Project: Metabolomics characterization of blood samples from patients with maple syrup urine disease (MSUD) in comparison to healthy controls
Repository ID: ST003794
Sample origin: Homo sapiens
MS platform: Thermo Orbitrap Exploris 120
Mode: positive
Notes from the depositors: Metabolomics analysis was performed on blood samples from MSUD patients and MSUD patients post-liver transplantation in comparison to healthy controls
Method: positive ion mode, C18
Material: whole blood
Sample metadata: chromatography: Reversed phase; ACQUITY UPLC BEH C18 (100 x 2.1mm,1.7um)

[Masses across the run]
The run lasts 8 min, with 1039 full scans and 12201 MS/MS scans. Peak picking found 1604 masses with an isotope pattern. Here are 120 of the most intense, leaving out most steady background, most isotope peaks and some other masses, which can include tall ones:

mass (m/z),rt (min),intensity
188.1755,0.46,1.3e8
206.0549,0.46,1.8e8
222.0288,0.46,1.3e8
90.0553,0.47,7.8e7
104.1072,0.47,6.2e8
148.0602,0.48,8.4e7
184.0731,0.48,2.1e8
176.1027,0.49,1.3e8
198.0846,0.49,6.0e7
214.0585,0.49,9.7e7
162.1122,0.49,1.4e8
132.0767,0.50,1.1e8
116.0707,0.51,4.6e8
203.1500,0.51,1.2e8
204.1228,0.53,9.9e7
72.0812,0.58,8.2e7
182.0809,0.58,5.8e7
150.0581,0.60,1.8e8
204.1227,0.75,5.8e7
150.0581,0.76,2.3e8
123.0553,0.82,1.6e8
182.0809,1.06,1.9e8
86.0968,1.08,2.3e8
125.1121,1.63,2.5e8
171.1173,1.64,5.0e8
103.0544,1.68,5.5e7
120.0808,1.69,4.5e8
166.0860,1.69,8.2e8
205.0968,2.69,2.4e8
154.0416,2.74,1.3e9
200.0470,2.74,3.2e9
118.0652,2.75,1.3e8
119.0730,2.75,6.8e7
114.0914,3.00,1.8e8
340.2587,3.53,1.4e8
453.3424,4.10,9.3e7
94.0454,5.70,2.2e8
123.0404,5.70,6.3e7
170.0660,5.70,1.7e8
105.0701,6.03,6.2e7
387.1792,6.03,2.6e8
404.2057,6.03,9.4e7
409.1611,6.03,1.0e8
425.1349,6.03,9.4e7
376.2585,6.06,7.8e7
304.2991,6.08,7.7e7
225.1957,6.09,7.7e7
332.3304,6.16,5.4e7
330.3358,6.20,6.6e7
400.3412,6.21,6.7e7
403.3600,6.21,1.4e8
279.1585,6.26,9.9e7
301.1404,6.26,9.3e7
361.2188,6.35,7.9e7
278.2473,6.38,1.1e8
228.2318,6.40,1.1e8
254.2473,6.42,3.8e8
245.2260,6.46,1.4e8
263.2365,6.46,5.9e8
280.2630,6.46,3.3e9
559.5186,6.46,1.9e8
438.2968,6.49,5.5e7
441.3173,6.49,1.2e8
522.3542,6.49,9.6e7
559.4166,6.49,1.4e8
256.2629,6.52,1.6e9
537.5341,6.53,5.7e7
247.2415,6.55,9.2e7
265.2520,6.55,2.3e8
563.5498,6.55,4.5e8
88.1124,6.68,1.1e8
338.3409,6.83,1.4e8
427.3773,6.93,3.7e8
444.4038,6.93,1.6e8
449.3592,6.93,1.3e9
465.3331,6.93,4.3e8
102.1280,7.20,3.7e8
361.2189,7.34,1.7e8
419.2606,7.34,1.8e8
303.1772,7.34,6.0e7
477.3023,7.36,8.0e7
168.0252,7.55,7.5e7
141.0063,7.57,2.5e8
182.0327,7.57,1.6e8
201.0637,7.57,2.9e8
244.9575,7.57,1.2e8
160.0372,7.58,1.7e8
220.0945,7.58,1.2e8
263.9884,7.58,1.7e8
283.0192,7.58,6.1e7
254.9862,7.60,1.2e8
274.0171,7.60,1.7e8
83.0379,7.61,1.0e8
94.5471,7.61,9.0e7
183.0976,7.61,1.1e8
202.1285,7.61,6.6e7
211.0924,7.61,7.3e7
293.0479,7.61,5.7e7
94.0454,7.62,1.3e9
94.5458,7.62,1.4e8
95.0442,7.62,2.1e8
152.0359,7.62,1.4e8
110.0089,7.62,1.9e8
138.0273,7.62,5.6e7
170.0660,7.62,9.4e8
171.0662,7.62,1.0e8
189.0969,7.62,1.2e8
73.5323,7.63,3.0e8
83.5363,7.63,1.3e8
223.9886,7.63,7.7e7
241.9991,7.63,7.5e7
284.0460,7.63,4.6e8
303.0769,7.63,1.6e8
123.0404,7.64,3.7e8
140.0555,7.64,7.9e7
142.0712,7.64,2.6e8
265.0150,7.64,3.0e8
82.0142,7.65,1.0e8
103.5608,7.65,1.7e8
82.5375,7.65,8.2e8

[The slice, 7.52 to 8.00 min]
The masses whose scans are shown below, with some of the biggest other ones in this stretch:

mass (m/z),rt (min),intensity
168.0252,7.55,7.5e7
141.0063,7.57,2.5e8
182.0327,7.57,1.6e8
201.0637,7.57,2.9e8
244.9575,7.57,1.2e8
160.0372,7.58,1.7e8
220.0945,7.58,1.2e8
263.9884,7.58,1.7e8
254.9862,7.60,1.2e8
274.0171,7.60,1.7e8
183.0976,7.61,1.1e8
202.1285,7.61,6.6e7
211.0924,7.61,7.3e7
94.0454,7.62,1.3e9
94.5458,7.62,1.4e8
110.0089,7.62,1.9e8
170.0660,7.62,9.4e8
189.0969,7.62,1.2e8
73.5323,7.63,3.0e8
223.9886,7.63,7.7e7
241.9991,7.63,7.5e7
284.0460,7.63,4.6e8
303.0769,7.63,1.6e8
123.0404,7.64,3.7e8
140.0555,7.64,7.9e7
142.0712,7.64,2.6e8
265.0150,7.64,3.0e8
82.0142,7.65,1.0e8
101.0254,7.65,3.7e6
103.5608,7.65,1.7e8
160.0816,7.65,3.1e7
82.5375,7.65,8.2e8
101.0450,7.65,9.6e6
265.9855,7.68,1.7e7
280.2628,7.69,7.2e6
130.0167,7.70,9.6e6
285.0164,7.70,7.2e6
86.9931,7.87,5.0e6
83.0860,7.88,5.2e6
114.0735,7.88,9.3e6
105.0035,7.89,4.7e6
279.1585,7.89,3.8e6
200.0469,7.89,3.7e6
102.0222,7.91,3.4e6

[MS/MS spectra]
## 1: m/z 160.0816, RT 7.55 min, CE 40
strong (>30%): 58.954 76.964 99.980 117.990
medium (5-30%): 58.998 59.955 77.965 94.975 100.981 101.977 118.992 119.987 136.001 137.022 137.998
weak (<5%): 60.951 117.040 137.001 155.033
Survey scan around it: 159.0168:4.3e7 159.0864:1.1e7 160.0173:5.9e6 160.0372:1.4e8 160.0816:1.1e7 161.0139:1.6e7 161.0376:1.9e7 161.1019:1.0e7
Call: Likely magnesium adduct ion: MgC5H14NO3+. The spectrum may be mixed.

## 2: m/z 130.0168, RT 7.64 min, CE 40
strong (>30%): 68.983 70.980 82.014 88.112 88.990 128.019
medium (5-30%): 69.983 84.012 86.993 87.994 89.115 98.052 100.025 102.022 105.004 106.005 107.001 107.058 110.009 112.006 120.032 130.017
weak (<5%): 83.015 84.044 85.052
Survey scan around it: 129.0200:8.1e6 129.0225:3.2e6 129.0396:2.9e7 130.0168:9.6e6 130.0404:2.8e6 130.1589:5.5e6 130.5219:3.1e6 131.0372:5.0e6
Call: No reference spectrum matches. Formula: undetermined. Mass differences fit CH4S to 82.014. The spectrum may be mixed.

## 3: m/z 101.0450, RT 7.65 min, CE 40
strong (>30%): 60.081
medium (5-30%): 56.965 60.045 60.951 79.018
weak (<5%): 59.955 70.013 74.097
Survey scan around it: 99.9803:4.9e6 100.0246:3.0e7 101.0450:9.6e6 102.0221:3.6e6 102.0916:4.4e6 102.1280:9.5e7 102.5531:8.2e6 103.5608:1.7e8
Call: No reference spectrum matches. Formula: undetermined.

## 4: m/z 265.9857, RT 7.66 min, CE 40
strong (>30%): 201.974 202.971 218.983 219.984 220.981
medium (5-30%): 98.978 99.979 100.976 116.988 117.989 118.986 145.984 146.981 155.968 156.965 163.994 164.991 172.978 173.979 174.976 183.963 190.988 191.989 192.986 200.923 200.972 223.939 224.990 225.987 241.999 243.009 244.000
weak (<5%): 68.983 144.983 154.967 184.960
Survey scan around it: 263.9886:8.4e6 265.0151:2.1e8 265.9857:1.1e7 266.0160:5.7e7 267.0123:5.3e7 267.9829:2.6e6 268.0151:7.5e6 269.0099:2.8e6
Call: Likely inorganic or metal-containing ion. The spectrum may be mixed.

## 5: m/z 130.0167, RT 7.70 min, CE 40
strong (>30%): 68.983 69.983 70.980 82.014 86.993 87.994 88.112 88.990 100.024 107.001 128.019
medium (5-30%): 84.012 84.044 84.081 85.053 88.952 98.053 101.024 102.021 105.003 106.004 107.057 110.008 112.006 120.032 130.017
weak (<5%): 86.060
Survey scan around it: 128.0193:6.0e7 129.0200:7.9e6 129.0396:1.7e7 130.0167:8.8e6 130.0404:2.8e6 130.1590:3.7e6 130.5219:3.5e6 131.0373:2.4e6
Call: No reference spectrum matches. Formula: undetermined. Mass differences fit CH4S to 82.014. The spectrum may be mixed.

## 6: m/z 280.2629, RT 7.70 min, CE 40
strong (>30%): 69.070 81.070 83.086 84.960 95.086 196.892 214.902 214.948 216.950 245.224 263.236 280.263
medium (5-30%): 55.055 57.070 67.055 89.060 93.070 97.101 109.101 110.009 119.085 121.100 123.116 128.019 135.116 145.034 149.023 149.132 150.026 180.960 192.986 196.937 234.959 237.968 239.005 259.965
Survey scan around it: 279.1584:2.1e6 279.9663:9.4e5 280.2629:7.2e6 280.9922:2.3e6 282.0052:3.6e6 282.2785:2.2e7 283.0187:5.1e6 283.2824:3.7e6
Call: The ion is C18H34NO+. A better scan would help confirm this.

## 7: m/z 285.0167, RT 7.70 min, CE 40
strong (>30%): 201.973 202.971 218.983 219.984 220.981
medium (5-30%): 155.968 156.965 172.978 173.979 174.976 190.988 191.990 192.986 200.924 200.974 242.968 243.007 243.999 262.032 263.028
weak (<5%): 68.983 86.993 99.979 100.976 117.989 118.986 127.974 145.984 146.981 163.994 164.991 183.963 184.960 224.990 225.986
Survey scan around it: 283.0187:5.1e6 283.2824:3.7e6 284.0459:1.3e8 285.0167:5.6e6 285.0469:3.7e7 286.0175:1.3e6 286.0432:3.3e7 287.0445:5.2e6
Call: Likely inorganic or metal-containing ion. The spectrum may be mixed.

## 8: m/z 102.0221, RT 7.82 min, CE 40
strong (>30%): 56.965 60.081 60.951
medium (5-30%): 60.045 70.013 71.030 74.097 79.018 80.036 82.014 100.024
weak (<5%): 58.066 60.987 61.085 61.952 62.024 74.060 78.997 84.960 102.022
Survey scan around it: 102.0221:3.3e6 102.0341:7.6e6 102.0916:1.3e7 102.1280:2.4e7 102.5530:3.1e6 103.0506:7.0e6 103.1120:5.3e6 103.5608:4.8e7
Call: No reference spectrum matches. Formula: undetermined. Mass differences fit C2H7N to 56.965. The spectrum may be mixed.

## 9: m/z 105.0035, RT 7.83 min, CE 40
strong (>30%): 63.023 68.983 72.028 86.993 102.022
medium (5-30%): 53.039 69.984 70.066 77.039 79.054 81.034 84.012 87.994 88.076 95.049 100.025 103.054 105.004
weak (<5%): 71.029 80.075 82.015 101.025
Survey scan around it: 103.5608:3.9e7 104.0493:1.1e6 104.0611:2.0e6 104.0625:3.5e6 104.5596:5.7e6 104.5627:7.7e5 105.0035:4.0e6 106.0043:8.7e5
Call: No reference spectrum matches. Formula: undetermined. Mass differences fit H2O to 86.993, 2 H2O to 68.983. The spectrum may be mixed.

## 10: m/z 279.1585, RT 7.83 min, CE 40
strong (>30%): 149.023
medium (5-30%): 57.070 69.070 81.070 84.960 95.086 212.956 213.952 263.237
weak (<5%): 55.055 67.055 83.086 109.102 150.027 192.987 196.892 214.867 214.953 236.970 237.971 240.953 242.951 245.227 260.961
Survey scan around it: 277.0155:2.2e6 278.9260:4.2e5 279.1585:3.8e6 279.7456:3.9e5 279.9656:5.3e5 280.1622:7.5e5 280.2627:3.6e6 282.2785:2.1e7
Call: [M+H]+ of C16H22O4; a weak lead is Dibutyl phthalate, CCCCOC(=O)c1ccccc1C(=O)OCCCC or something close to it. Likely class: Benzene and substituted derivatives.
Fragment ions:
149.023 C8H5O3+
95.086 C7H11+
83.086 C6H11+
81.070 C6H9+
69.070 C5H9+
67.055 C5H7+
57.070 C4H9+

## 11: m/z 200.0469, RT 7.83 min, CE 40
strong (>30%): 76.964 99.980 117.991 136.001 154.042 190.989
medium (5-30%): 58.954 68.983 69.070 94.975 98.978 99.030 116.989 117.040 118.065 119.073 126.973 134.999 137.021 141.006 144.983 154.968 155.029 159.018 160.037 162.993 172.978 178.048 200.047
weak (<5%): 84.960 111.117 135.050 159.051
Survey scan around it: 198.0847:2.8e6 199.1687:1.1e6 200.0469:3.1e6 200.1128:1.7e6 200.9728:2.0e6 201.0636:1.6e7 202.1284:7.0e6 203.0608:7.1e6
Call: Tentatively Fenclonine, NC(Cc1ccc(Cl)cc1)C(=O)O (C9H10ClNO2, [M+H]+). Much of the strong signal is not assigned to this ion.

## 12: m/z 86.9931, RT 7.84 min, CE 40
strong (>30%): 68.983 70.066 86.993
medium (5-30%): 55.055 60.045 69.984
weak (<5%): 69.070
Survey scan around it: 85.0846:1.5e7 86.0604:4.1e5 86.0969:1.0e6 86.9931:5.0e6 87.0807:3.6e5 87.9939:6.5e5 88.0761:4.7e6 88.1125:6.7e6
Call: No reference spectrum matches. Formula: undetermined. Mass differences fit H2O to 68.983.

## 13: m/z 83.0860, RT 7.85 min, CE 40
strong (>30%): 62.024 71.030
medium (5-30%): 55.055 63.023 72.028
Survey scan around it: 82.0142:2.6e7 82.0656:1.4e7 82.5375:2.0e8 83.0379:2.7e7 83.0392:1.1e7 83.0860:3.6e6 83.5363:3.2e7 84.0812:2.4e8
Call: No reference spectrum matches. Formula: undetermined. Low-mass fragments fit 55.055 C4H7+. The spectrum may be mixed.

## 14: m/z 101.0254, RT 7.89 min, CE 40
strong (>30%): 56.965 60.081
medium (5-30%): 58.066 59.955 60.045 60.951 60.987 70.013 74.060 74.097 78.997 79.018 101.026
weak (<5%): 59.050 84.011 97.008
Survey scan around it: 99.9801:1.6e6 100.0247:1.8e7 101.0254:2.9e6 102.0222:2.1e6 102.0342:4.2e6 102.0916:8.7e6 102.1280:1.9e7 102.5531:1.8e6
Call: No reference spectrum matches. Formula: undetermined.

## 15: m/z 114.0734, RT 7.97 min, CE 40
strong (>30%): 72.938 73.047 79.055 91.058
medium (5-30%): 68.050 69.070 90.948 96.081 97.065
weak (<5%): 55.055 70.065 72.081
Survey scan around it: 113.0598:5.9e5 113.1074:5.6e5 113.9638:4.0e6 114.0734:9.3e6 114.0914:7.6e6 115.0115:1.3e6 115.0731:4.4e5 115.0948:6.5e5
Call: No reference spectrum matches. Formula: undetermined. The spectrum may be mixed.

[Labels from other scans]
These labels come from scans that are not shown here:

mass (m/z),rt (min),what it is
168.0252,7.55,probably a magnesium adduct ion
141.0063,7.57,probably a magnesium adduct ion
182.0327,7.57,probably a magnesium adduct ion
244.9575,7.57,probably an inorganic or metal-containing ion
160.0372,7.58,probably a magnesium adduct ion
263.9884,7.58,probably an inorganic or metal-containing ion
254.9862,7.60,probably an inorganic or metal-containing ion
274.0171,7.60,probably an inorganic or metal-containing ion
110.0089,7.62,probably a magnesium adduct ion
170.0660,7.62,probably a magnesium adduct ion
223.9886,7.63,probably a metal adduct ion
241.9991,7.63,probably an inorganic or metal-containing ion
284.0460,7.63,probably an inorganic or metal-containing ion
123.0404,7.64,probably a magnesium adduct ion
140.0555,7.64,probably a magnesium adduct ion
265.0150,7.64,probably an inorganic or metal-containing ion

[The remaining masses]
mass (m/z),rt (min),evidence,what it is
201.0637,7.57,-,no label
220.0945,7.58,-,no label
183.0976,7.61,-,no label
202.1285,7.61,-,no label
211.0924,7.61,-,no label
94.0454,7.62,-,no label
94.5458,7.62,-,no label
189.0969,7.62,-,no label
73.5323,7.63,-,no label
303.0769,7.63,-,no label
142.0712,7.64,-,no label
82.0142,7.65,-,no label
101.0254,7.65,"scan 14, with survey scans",probably an isotope peak of 99.0294
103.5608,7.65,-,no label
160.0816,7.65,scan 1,probably a magnesium adduct ion
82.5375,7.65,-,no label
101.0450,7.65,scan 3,no label
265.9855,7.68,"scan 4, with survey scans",probably an isotope peak of 263.9884
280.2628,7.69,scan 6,probably C18H34NO+
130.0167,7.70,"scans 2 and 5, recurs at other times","no label (perhaps background, or a peak's tail)"
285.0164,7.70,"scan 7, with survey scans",probably an isotope peak of 283.0191
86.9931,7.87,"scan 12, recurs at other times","no label (perhaps background, or a peak's tail)"
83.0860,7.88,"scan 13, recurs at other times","no label (perhaps background, or a peak's tail)"
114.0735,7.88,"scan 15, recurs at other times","no label (perhaps background, or a peak's tail)"
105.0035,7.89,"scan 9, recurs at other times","no label (perhaps background, or a peak's tail)"
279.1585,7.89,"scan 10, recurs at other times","tentatively Dibutyl phthalate or an isomer, C16H22O4 [M+H]+, usually a lab contaminant (perhaps background, or a peak's tail)"
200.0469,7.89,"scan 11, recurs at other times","tentatively Fenclonine, C9H10ClNO2 [M+H]+ (the spectrum may be mixed), often an added standard (perhaps background, or a peak's tail)"
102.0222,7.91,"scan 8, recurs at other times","no label (perhaps background, or a peak's tail)"